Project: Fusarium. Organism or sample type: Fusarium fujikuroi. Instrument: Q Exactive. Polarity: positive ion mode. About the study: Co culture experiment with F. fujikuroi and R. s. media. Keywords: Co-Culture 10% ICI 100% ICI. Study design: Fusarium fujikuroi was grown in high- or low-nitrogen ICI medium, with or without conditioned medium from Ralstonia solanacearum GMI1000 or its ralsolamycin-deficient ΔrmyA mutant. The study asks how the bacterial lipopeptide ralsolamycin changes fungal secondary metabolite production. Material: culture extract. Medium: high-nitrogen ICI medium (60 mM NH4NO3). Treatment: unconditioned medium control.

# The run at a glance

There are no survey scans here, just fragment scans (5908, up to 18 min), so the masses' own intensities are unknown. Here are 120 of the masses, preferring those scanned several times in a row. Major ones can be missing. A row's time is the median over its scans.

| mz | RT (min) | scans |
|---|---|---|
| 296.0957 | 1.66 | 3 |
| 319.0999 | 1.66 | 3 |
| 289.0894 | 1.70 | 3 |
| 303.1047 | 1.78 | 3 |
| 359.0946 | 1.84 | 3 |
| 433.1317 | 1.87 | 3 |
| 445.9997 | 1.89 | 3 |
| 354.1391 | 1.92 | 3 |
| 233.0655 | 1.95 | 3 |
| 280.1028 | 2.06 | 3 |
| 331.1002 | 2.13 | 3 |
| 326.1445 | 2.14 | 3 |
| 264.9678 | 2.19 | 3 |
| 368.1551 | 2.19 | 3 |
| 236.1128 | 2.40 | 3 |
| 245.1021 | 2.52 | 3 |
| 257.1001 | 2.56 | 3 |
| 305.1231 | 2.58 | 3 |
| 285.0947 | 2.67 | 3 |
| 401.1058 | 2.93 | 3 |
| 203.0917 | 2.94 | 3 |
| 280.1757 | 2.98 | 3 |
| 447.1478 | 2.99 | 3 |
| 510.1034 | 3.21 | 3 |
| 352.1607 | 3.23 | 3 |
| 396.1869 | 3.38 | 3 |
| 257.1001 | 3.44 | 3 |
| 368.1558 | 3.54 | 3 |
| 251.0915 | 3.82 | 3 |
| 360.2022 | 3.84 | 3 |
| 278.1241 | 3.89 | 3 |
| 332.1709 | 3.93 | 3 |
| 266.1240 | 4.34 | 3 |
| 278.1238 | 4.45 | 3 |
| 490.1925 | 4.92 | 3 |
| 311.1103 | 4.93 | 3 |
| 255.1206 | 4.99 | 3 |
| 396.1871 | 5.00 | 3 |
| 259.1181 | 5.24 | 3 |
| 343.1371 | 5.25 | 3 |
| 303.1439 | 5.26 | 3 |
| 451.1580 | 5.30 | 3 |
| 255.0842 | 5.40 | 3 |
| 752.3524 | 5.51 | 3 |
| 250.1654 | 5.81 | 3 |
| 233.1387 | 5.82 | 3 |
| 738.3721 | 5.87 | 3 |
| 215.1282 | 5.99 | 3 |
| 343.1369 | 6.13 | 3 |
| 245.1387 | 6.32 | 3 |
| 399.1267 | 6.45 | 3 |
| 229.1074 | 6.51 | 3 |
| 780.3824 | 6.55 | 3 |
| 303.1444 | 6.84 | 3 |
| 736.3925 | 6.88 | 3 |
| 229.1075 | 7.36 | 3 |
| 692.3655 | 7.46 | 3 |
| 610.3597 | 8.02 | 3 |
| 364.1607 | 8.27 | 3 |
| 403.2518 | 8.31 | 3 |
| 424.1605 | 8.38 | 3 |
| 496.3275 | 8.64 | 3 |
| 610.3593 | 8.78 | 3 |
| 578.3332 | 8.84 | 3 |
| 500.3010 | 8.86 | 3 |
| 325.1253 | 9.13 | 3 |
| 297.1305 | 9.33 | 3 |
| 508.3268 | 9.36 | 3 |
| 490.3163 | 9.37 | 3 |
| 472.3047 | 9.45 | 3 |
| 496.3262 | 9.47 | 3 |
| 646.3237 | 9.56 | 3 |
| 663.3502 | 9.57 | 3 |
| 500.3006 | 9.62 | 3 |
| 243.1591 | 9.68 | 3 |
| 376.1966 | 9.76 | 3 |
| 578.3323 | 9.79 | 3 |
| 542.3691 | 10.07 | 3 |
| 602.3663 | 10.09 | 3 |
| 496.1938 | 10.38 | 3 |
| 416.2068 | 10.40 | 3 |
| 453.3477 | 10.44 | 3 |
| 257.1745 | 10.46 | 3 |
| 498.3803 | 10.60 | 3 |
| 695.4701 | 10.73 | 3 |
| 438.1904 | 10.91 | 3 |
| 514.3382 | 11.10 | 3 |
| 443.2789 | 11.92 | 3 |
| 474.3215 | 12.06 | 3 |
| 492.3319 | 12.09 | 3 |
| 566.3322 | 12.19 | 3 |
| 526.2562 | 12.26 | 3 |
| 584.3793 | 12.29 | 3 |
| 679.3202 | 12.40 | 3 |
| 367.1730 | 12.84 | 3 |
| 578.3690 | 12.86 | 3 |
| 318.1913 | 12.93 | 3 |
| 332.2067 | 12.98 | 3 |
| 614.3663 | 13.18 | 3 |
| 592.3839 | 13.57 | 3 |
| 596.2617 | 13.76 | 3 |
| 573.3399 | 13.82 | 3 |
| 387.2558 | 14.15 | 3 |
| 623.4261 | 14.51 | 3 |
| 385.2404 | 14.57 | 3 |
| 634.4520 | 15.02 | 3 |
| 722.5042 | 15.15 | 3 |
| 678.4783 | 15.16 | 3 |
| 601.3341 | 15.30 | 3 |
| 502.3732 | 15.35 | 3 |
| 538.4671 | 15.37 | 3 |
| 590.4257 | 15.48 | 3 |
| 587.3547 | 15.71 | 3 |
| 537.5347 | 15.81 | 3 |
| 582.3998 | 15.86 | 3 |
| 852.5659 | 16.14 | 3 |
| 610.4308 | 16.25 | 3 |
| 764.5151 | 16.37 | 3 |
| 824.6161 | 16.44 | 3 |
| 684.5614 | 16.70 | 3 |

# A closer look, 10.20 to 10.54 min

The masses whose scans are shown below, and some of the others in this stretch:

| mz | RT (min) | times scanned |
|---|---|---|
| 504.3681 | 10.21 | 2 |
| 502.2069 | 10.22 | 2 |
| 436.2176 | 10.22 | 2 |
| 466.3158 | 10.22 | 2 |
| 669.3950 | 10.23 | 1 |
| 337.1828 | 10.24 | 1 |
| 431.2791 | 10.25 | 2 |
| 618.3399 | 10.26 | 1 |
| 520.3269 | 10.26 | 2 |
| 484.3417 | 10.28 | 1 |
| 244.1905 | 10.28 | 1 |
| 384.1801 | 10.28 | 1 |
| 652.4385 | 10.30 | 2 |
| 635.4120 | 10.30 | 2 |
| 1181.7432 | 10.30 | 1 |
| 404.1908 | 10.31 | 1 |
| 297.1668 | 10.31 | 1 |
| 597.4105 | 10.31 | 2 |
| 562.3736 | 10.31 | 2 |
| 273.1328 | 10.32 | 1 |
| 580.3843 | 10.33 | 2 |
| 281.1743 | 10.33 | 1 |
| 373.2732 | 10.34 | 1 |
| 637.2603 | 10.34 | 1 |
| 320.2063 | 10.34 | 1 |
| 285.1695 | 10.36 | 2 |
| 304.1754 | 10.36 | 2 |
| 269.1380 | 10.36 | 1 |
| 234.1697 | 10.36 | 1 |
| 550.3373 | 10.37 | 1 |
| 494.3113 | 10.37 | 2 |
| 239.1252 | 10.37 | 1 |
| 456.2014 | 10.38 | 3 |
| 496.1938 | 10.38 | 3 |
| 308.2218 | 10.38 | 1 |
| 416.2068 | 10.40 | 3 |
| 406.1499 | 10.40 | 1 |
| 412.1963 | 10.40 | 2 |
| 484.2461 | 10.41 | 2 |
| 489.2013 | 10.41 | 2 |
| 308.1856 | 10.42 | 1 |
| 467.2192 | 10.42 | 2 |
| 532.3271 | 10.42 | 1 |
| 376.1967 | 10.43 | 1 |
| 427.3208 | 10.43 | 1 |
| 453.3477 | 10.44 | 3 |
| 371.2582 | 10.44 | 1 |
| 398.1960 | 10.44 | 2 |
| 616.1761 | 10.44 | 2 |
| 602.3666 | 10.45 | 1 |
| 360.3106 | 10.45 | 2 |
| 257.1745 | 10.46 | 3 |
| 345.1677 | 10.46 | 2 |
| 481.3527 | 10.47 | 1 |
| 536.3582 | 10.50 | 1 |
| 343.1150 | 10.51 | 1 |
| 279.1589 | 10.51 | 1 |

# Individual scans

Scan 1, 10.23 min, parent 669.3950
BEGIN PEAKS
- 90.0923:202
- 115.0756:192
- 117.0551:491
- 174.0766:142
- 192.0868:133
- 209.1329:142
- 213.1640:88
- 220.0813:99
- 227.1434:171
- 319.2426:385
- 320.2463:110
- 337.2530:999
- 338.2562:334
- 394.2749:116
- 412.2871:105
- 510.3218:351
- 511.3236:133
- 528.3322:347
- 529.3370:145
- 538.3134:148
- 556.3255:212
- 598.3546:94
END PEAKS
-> Ion C34H57N2O11+, likely [M+NH4]+ of C34H53NO11; structure open.
Peaks:
  m/z 90.0923 C4H12NO+
  m/z 115.0756 C6H11O2+
  m/z 117.0551 C5H9O3+
  m/z 174.0766 C7H12NO4+
  m/z 192.0868 C7H14NO5+
  m/z 209.1329 C16H17+
  m/z 213.1640 C16H21+
  m/z 220.0813 C8H14NO6+
  m/z 227.1434 C16H19O+
  m/z 319.2426 C24H31+
  m/z 337.2530 C24H33O+
  m/z 394.2749 C23H38O5+•
  m/z 412.2871 C26H38NO3+
  m/z 510.3218 C31H44NO5+
  m/z 528.3322 C31H46NO6+
  m/z 556.3255 C29H48O10+•

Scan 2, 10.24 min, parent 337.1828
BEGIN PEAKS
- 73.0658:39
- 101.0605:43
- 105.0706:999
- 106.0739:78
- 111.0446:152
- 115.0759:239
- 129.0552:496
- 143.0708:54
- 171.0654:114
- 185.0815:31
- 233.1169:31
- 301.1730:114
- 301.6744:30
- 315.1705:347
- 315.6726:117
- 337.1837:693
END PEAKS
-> By mass alone: 129.0552 C6H9O3+, 115.0759 C6H11O2+, 111.0446 C6H7O2+, 105.0706 C8H9+.

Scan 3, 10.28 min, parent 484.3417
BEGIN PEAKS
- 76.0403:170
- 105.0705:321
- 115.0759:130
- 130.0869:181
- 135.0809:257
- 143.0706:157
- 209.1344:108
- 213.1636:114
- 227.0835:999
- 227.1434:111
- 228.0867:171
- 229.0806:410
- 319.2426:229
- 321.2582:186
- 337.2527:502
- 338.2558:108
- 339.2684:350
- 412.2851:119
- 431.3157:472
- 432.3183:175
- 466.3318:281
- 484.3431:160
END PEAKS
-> Losses from the precursor: H2O to 466.3318. By mass alone: 130.0869 C6H12NO2+, 115.0759 C6H11O2+, 105.0705 C8H9+, 76.0403 C2H6NO2+. Tentative formulas, best first: C23H51NO7P+ 0.44.

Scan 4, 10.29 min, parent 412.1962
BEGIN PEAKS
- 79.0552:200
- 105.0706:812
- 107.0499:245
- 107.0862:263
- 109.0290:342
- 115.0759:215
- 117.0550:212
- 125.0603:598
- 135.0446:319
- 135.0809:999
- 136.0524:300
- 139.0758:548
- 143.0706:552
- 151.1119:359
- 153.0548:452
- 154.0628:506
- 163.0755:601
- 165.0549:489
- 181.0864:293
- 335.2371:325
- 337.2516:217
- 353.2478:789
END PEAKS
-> Best ion formula, uncertain: C20H30NO8+.
Peaks:
  m/z 79.0552 C6H7+
  m/z 105.0706 C8H9+
  m/z 107.0499 C7H7O+
  m/z 107.0862 C8H11+
  m/z 109.0290 C6H5O2+
  m/z 115.0759 C6H11O2+
  m/z 117.0550 C5H9O3+
  m/z 125.0603 C7H9O2+
  m/z 135.0446 C8H7O2+
  m/z 135.0809 C9H11O+
  m/z 136.0524 C8H8O2+•
  m/z 139.0758 C8H11O2+
  m/z 151.1119 C10H15O+
  m/z 153.0548 C8H9O3+
  m/z 154.0628 C8H10O3+•
  m/z 163.0755 C10H11O2+
  m/z 165.0549 C9H9O3+
  m/z 181.0864 C10H13O3+

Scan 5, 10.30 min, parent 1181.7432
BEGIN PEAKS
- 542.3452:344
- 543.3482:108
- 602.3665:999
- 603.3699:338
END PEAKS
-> Best ion formula, uncertain: C64H106N2NaO16+. Another ion of the same compound would help confirm this. Some main peaks are unassigned, so the spectrum may be mixed.

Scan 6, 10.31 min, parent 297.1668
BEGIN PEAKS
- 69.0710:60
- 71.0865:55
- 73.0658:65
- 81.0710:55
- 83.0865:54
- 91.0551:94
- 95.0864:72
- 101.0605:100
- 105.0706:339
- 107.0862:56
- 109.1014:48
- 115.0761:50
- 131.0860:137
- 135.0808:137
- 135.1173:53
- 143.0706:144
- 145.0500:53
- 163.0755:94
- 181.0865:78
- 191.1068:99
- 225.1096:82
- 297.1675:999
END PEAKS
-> By mass alone: 135.1173 C10H15+, 131.0860 C10H11+, 115.0761 C6H11O2+, 109.1014 C8H13+, 107.0862 C8H11+, 105.0706 C8H9+, 101.0605 C5H9O2+, 95.0864 C7H11+, 91.0551 C7H7+, 83.0865 C6H11+, 81.0710 C6H9+, 73.0658 C4H9O+, 71.0865 C5H11+, 69.0710 C5H9+.

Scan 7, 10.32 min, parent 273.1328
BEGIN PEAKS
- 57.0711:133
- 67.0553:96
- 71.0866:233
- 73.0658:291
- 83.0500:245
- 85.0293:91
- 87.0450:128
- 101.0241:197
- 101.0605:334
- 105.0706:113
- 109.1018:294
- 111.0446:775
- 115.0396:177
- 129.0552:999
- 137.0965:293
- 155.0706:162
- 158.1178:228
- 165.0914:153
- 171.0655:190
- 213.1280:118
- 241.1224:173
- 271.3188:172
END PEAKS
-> Ion C13H21O6+, likely [M+H]+ of C13H20O6; structure open.
Peaks:
  m/z 57.0711 C4H9+
  m/z 67.0553 C5H7+
  m/z 71.0866 C5H11+
  m/z 73.0658 C4H9O+
  m/z 83.0500 C5H7O+ (loss of C8H14O5)
  m/z 85.0293 C4H5O2+ (loss of C9H16O4)
  m/z 87.0450 C4H7O2+ (loss of C9H14O4)
  m/z 101.0241 C4H5O3+ (loss of C9H16O3)
  m/z 101.0605 C5H9O2+ (loss of C8H12O4)
  m/z 105.0706 C8H9+ (loss of C5H12O6)
  m/z 109.1018 C8H13+ (loss of C5H8O6)
  m/z 111.0446 C6H7O2+ (loss of C7H14O4)
  m/z 115.0396 C5H7O3+ (loss of C8H14O3)
  m/z 129.0552 C6H9O3+ (loss of C7H12O3)
  m/z 137.0965 C9H13O+ (loss of C4H8O5)
  m/z 155.0706 C8H11O3+ (loss of C5H10O3)
  m/z 165.0914 C10H13O2+ (loss of C3H8O4)
  m/z 171.0655 C8H11O4+ (loss of C5H10O2)

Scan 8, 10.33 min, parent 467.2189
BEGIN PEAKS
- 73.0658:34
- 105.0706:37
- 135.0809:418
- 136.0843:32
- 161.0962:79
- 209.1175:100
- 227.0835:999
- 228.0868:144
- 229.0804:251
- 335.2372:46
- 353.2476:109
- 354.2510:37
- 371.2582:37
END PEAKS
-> Ion C25H36ClO6+, likely [M+H]+ of C25H35ClO6; structure open. Class: Benzene and substituted derivatives.
Peaks:
  m/z 135.0809 C9H11O+
  m/z 161.0962 C11H13O+
  m/z 209.1175 C12H17O3+
  m/z 227.0835 C12H16ClO2+
  m/z 335.2372 C24H31O+
  m/z 353.2476 C24H33O2+ (loss of CH3ClO4)
Ranked candidates for C25H35ClO6 [M+H]+:
  CC(C)(c1ccc(OCC(O)CCl)cc1)c1ccc(OCC(O)COCCCCO)cc1 0.16
  CCOCCOCC(O)COc1ccc(C(C)(C)c2ccc(OCC(O)CCl)cc2)cc1 (in silico) 0.03
  COCC(C)OCC(O)COc1ccc(C(C)(C)c2ccc(OCC(O)CCl)cc2)cc1 (in silico) 0.03
  none of these 0.78

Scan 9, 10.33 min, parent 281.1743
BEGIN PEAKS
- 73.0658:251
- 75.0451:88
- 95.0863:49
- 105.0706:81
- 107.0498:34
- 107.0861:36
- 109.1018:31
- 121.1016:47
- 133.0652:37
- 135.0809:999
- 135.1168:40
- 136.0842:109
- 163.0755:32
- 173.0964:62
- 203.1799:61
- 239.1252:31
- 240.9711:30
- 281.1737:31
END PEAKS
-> Composition C16H25O4+; not identified further.
Peaks:
  m/z 73.0658 C4H9O+
  m/z 75.0451 C3H7O2+
  m/z 95.0863 C7H11+ (loss of C9H14O4)
  m/z 105.0706 C8H9+ (loss of C8H16O4)
  m/z 121.1016 C9H13+ (loss of C7H12O4)
  m/z 135.0809 C9H11O+ (loss of C7H14O3)
  m/z 135.1168 C10H15+ (loss of C6H10O4)
  m/z 203.1799 C15H23+ (loss of CH2O4)
  m/z 281.1737 C16H25O4+ (precursor)

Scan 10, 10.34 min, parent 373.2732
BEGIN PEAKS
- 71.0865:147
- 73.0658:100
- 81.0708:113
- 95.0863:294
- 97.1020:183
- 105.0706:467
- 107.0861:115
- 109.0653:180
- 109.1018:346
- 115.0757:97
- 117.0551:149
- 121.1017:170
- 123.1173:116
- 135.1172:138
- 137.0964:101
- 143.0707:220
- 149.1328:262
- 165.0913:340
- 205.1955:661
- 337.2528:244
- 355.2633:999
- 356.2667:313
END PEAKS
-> Composition C24H37O3+; not identified further.
Peaks:
  m/z 71.0865 C5H11+
  m/z 73.0658 C4H9O+
  m/z 81.0708 C6H9+
  m/z 95.0863 C7H11+
  m/z 97.1020 C7H13+
  m/z 105.0706 C8H9+
  m/z 107.0861 C8H11+
  m/z 109.0653 C7H9O+
  m/z 109.1018 C8H13+
  m/z 115.0757 C6H11O2+
  m/z 117.0551 C5H9O3+
  m/z 121.1017 C9H13+
  m/z 123.1173 C9H15+
  m/z 135.1172 C10H15+
  m/z 137.0964 C9H13O+
  m/z 149.1328 C11H17+
  m/z 165.0913 C10H13O2+
  m/z 205.1955 C15H25+ (loss of C9H12O3)
  m/z 337.2528 C24H33O+ (loss of 2 H2O)
  m/z 355.2633 C24H35O2+ (loss of H2O)

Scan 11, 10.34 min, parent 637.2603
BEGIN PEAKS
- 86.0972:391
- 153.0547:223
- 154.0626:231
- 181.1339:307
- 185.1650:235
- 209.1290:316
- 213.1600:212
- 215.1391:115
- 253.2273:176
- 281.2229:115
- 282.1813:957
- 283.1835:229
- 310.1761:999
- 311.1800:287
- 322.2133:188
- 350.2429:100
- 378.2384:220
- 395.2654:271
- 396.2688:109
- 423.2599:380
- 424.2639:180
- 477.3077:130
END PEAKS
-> By mass alone: 86.0972 C5H12N+.

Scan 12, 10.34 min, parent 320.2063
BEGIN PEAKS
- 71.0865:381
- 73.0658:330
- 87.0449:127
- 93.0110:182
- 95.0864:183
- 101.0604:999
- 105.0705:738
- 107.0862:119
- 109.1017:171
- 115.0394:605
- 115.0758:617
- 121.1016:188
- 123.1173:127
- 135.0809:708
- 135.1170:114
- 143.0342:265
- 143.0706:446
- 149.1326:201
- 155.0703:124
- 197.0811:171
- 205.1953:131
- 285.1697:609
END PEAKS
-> Ion C15H30NO6+, likely [M+NH4]+ of C15H26O6; structure open.
Peaks:
  m/z 71.0865 C5H11+
  m/z 73.0658 C4H9O+
  m/z 87.0449 C4H7O2+
  m/z 95.0864 C7H11+
  m/z 101.0604 C5H9O2+
  m/z 105.0705 C8H9+
  m/z 107.0862 C8H11+
  m/z 109.1017 C8H13+
  m/z 115.0394 C5H7O3+
  m/z 115.0758 C6H11O2+
  m/z 121.1016 C9H13+
  m/z 123.1173 C9H15+ (loss of C6H15NO6)
  m/z 135.0809 C9H11O+
  m/z 135.1170 C10H15+
  m/z 143.0342 C6H7O4+
  m/z 149.1326 C11H17+
  m/z 155.0703 C8H11O3+
  m/z 285.1697 C15H25O5+ (loss of H2O + NH3)

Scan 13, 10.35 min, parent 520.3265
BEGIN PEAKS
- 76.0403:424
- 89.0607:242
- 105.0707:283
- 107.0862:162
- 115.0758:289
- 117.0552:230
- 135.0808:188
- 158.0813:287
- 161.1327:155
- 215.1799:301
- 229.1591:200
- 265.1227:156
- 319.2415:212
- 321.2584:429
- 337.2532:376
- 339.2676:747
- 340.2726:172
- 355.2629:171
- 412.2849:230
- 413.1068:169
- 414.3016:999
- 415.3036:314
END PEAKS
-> Ion C29H46NO7+, likely [M+H]+ of C29H45NO7; structure open. Class: Steroids and steroid derivatives.
Peaks:
  m/z 76.0403 C2H6NO2+
  m/z 105.0707 C8H9+
  m/z 107.0862 C8H11+
  m/z 115.0758 C6H11O2+
  m/z 117.0552 C5H9O3+
  m/z 135.0808 C9H11O+
  m/z 158.0813 C7H12NO3+
  m/z 161.1327 C12H17+
  m/z 215.1799 C16H23+
  m/z 229.1591 C16H21O+
  m/z 265.1227 C18H17O2+
  m/z 321.2584 C24H33+ (loss of C5H13NO7)
  m/z 337.2532 C24H33O+ (loss of C5H13NO6)
  m/z 339.2676 C24H35O+ (loss of C5H11NO6)
  m/z 355.2629 C24H35O2+ (loss of C5H11NO5)
  m/z 412.2849 C26H38NO3+ (loss of C3H8O4)
  m/z 414.3016 C26H40NO3+ (loss of C3H6O4)

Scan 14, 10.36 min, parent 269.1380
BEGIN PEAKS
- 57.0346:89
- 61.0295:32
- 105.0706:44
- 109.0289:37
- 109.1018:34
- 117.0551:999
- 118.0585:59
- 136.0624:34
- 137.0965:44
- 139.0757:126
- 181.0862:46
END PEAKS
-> Best ion formula, uncertain: C14H21O5+.
Peaks:
  m/z 57.0346 C3H5O+
  m/z 105.0706 C8H9+ (loss of C6H12O5)
  m/z 117.0551 C5H9O3+ (loss of C9H12O2)
  m/z 137.0965 C9H13O+ (loss of C5H8O4)
  m/z 139.0757 C8H11O2+ (loss of C6H10O3)
  m/z 181.0862 C10H13O3+ (loss of C4H8O2)

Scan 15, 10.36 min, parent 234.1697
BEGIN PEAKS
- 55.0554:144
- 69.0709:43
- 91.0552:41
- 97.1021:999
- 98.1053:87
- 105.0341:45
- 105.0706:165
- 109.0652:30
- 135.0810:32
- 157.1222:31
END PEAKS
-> Ion C11H24NO4+, likely [M+NH4]+ of C11H20O4; structure open.
Peaks:
  m/z 55.0554 C4H7+ (loss of C7H17NO4)
  m/z 69.0709 C5H9+ (loss of C6H15NO4)
  m/z 91.0552 C7H7+
  m/z 97.1021 C7H13+ (loss of C4H11NO4)
  m/z 105.0341 C7H5O+
  m/z 105.0706 C8H9+

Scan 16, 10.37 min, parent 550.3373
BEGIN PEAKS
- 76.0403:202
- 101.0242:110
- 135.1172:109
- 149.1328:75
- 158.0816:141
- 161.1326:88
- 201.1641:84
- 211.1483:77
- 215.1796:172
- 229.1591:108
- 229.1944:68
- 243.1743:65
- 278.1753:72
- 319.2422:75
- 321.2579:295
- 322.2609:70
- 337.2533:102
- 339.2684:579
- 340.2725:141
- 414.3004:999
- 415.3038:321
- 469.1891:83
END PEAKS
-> Ion C30H48NO8+, likely [M+H]+ of C30H47NO8; structure open. Class: Steroids and steroid derivatives.
Peaks:
  m/z 76.0403 C2H6NO2+
  m/z 101.0242 C4H5O3+
  m/z 135.1172 C10H15+
  m/z 149.1328 C11H17+
  m/z 158.0816 C7H12NO3+
  m/z 161.1326 C12H17+
  m/z 201.1641 C15H21+
  m/z 211.1483 C16H19+
  m/z 215.1796 C16H23+
  m/z 229.1591 C16H21O+
  m/z 243.1743 C17H23O+
  m/z 278.1753 C16H24NO3+
  m/z 321.2579 C24H33+
  m/z 337.2533 C24H33O+
  m/z 339.2684 C24H35O+
  m/z 414.3004 C26H40NO3+ (loss of C4H8O5)
Ranked candidates for C30H47NO8 [M+H]+:
  CC(CCC(=O)NCC(=O)O)C1CCC2C3CCC4CC(OC(=O)CCC(=O)O)CCC4(C)C3CC(O)C12C (in silico) 0.16
  none of these 0.84

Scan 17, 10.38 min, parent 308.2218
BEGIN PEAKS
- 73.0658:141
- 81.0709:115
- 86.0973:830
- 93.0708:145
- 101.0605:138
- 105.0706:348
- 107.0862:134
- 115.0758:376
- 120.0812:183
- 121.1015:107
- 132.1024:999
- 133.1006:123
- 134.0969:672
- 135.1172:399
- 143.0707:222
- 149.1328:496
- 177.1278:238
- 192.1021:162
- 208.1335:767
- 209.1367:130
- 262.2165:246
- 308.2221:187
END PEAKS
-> Composition C18H30NO3+; not identified further. Class: Carboxylic acids and derivatives.
Peaks:
  m/z 73.0658 C4H9O+
  m/z 81.0709 C6H9+
  m/z 86.0973 C5H12N+
  m/z 93.0708 C7H9+
  m/z 101.0605 C5H9O2+
  m/z 105.0706 C8H9+
  m/z 107.0862 C8H11+
  m/z 115.0758 C6H11O2+ (loss of C12H19NO)
  m/z 120.0812 C8H10N+ (loss of C10H20O3)
  m/z 121.1015 C9H13+ (loss of C9H17NO3)
  m/z 132.1024 C6H14NO2+ (loss of C12H16O)
  m/z 134.0969 C9H12N+ (loss of C9H18O3)
  m/z 135.1172 C10H15+ (loss of C8H15NO3)
  m/z 149.1328 C11H17+ (loss of C7H13NO3)
  m/z 177.1278 C12H17O+ (loss of C6H13NO2)
  m/z 192.1021 C11H14NO2+ (loss of C7H16O)
  m/z 208.1335 C12H18NO2+ (loss of C6H12O)
  m/z 262.2165 C17H28NO+ (loss of CH2O2)
  m/z 308.2221 C18H30NO3+ (precursor)
Ranked candidates for C18H31NO4 [M+H-H2O]+:
  N-[[3-Hydroxy-2-(2-pentenyl)cyclopentyl]acetyl]isoleucine, CCC=CCC1C(O)CCC1CC(=O)NC(C(=O)O)C(C)CC 0.15
  none of these 0.85

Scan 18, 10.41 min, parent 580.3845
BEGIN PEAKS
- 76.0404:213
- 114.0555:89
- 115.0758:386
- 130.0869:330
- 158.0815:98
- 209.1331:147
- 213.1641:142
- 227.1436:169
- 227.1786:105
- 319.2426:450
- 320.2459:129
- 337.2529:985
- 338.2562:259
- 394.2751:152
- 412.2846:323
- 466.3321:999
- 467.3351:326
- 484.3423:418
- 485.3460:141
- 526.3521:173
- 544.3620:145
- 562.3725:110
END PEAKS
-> Ion C32H54NO8+, likely [M+H]+ of C32H53NO8; structure open. Class: Steroids and steroid derivatives.
Peaks:
  m/z 76.0404 C2H6NO2+
  m/z 114.0555 C5H8NO2+
  m/z 115.0758 C6H11O2+
  m/z 130.0869 C6H12NO2+
  m/z 158.0815 C7H12NO3+
  m/z 209.1331 C16H17+
  m/z 213.1641 C16H21+
  m/z 227.1436 C16H19O+
  m/z 394.2751 C23H38O5+•
  m/z 412.2846 C23H40O6+•
  m/z 466.3321 C30H44NO3+
  m/z 484.3423 C30H46NO4+

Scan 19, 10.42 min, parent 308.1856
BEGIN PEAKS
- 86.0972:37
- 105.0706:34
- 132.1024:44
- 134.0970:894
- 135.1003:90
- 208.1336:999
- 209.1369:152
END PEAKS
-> Ion C17H26NO4+, likely [M+H]+ of C17H25NO4; structure open. Class: Carboxylic acids and derivatives.
Peaks:
  m/z 132.1024 C6H14NO2+ (loss of C11H12O2)
  m/z 134.0970 C9H12N+ (loss of C8H14O4)
  m/z 208.1336 C12H18NO2+ (loss of C5H8O2)

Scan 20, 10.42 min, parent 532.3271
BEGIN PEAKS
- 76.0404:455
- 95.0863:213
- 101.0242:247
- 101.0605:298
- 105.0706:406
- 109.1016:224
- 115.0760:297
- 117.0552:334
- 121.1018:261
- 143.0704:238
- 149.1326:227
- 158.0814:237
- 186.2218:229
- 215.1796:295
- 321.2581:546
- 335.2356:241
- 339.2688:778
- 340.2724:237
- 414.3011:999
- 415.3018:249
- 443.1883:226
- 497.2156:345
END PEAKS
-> Composition C30H46NO7+; not identified further. Another ion of the same compound would help confirm this.
Peaks:
  m/z 76.0404 C2H6NO2+
  m/z 95.0863 C7H11+
  m/z 101.0242 C4H5O3+
  m/z 101.0605 C5H9O2+
  m/z 105.0706 C8H9+
  m/z 109.1016 C8H13+
  m/z 115.0760 C6H11O2+
  m/z 117.0552 C5H9O3+
  m/z 121.1018 C9H13+
  m/z 149.1326 C11H17+
  m/z 158.0814 C7H12NO3+
  m/z 186.2218 C12H28N+
  m/z 215.1796 C16H23+
  m/z 321.2581 C24H33+
  m/z 339.2688 C24H35O+ (loss of C6H11NO6)
  m/z 414.3011 C26H40NO3+ (loss of C4H6O4)

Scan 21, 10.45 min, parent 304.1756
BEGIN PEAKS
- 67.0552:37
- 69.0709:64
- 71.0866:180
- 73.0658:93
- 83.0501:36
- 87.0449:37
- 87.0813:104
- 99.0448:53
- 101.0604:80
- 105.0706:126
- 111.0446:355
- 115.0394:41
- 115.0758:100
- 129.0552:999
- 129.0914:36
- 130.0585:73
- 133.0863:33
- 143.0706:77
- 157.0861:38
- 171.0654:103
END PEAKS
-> Ion C14H26NO6+, likely [M+NH4]+ of C14H22O6; structure open.
Peaks:
  m/z 69.0709 C5H9+
  m/z 71.0866 C5H11+
  m/z 73.0658 C4H9O+
  m/z 87.0813 C5H11O+
  m/z 99.0448 C5H7O2+
  m/z 101.0604 C5H9O2+
  m/z 105.0706 C8H9+
  m/z 111.0446 C6H7O2+ (loss of C8H19NO4)
  m/z 115.0394 C5H7O3+ (loss of C9H19NO3)
  m/z 115.0758 C6H11O2+ (loss of C8H15NO4)
  m/z 129.0552 C6H9O3+ (loss of C8H17NO3)
  m/z 171.0654 C8H11O4+ (loss of C6H15NO2)

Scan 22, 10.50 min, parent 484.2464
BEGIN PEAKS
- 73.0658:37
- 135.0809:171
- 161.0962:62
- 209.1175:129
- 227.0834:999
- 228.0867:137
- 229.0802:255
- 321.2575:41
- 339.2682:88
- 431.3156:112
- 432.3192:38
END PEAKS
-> Appears at about the same time as scan 8, and together they fit one molecule, C25H35ClO6, as [M+H]+ there and [M+NH4]+ here. So this ion is probably C25H39ClNO6+.
Peaks:
  m/z 135.0809 C9H11O+
  m/z 161.0962 C11H13O+
  m/z 209.1175 C12H17O3+
  m/z 227.0834 C12H16ClO2+
  m/z 321.2575 C24H33+
  m/z 339.2682 C24H35O+ (loss of CH4ClNO5)
Ranked candidates for C25H35ClO6 [M+NH4]+:
  CC(C)(c1ccc(OCC(O)CCl)cc1)c1ccc(OCC(O)COCCCCO)cc1 0.26
  COCC(C)OCC(O)COc1ccc(C(C)(C)c2ccc(OCC(O)CCl)cc2)cc1 (in silico) 0.13
  none of these 0.61

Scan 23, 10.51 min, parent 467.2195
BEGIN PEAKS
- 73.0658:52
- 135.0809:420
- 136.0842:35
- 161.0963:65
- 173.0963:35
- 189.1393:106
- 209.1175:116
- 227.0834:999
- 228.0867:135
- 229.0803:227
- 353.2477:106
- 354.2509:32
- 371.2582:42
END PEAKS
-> Ion C25H36ClO6+, likely [M+H]+ of C25H35ClO6; structure open. Class: Benzene and substituted derivatives.
Peaks:
  m/z 73.0658 C4H9O+
  m/z 135.0809 C9H11O+
  m/z 161.0963 C11H13O+
  m/z 209.1175 C12H17O3+
  m/z 227.0834 C12H16ClO2+
  m/z 353.2477 C24H33O2+ (loss of CH3ClO4)
  m/z 371.2582 C24H35O3+ (loss of CHClO3)
Ranked candidates for C25H35ClO6 [M+H]+:
  CC(C)(c1ccc(OCC(O)CCl)cc1)c1ccc(OCC(O)COCCCCO)cc1 0.16
  CCOCCOCC(O)COc1ccc(C(C)(C)c2ccc(OCC(O)CCl)cc2)cc1 (in silico) 0.03
  COCC(C)OCC(O)COc1ccc(C(C)(C)c2ccc(OCC(O)CCl)cc2)cc1 (in silico) 0.03
  none of these 0.78

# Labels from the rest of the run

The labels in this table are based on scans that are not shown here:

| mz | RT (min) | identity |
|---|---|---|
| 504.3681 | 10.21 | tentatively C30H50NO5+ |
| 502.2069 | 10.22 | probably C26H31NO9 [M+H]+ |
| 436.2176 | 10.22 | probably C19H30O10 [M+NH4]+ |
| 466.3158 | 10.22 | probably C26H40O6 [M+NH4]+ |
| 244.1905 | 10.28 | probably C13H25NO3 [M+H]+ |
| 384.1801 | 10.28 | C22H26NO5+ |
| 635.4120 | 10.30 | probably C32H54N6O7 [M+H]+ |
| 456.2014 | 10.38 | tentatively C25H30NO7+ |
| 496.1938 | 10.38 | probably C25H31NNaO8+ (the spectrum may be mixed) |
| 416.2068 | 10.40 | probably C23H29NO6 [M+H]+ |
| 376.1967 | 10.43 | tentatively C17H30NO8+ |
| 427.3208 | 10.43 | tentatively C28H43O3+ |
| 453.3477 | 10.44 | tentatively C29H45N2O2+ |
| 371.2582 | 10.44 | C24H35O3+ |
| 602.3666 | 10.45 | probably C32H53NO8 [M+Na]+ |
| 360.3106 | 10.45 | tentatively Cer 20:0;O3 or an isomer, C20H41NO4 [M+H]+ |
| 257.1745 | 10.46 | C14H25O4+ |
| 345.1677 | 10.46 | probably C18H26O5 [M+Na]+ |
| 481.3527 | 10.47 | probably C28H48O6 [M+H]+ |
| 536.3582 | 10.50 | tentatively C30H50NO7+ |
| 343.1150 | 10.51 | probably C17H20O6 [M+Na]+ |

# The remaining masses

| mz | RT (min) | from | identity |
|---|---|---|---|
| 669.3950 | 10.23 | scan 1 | probably C34H53NO11 [M+NH4]+ |
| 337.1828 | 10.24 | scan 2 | unknown |
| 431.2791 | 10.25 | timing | probably [M+H-H2O]+ of the molecule that gives 466.3158 (C26H40O6) |
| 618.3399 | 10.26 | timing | probably [M+K]+ of the molecule that gives 580.3843 (C32H53NO8) |
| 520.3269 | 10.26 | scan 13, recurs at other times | probably C29H45NO7 [M+H]+ (perhaps background, or a peak's tail) |
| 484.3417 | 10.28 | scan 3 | unknown |
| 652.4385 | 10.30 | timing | probably [M+NH4]+ of the molecule that gives 635.4120 (C32H54N6O7) |
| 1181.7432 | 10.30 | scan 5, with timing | probably [2M+Na]+ of the molecule that gives 580.3843 (C32H53NO8) |
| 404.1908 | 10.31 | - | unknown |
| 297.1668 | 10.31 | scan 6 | unknown |
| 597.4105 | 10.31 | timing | probably [M+NH4]+ of the molecule that gives 580.3843 (C32H53NO8) |
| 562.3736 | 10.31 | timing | probably [M+H-H2O]+ of the molecule that gives 580.3843 (C32H53NO8) |
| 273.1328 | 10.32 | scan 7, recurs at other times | probably C13H20O6 [M+H]+ (perhaps background, or a peak's tail) |
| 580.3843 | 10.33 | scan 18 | probably C32H53NO8 [M+H]+ |
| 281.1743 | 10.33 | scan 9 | C16H25O4+ |
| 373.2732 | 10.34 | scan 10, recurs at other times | C24H37O3+ (perhaps background, or a peak's tail) |
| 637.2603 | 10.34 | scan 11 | unknown |
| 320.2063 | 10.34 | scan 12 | probably C15H26O6 [M+NH4]+ |
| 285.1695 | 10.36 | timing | probably [M+H-H2O]+ of the molecule that gives 320.2063 (C15H26O6) |
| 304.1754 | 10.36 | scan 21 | probably C14H22O6 [M+NH4]+ |
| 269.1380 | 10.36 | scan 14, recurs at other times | tentatively C14H21O5+ (perhaps background, or a peak's tail) |
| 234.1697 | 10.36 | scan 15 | probably C11H20O4 [M+NH4]+ |
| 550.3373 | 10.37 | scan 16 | probably C30H47NO8 [M+H]+ |
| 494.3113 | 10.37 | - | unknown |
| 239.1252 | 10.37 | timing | probably [M+Na]+ of the molecule that gives 234.1697 (C11H20O4) |
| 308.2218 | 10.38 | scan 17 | C18H30NO3+ |
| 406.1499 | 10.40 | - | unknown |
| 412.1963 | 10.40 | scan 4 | tentatively C20H30NO8+ |
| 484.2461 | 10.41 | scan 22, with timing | probably [M+NH4]+ of the molecule that gives 467.2192 (C25H35ClO6) |
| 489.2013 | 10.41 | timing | probably [M+Na]+ of the molecule that gives 467.2192 (C25H35ClO6) |
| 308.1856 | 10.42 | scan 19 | probably C17H25NO4 [M+H]+ |
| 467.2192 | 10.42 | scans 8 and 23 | probably C25H35ClO6 [M+H]+ |
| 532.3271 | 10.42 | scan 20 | probably C30H46NO7+ |
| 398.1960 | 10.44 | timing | probably [M+H-H2O]+ of the molecule that gives 416.2068 (C23H29NO6) |
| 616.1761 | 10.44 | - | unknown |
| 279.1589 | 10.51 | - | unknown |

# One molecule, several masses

- At 10.22 min, 2 masses probably come from one molecule, C26H40O6: 466.3158 [M+NH4]+ and 431.2791 [M+H-H2O]+.
- At 10.30 min, 2 masses probably come from one molecule, C32H54N6O7: 635.4120 [M+H]+ and 652.4385 [M+NH4]+.
- At 10.33 min, 5 masses probably come from one molecule, C32H53NO8: 580.3843 [M+H]+, 597.4105 [M+NH4]+, 618.3399 [M+K]+, 562.3736 [M+H-H2O]+ and 1181.7432 [2M+Na]+.
- At 10.34 min, 2 masses probably come from one molecule, C15H26O6: 320.2063 [M+NH4]+ and 285.1695 [M+H-H2O]+.
- At 10.36 min, 2 masses probably come from one molecule, C11H20O4: 234.1697 [M+NH4]+ and 239.1252 [M+Na]+.
- At 10.40 min, 2 masses probably come from one molecule, C23H29NO6: 416.2068 [M+H]+ and 398.1960 [M+H-H2O]+.
- At 10.42 min, 3 masses probably come from one molecule, C25H35ClO6: 467.2192 [M+H]+, 489.2013 [M+Na]+ and 484.2461 [M+NH4]+.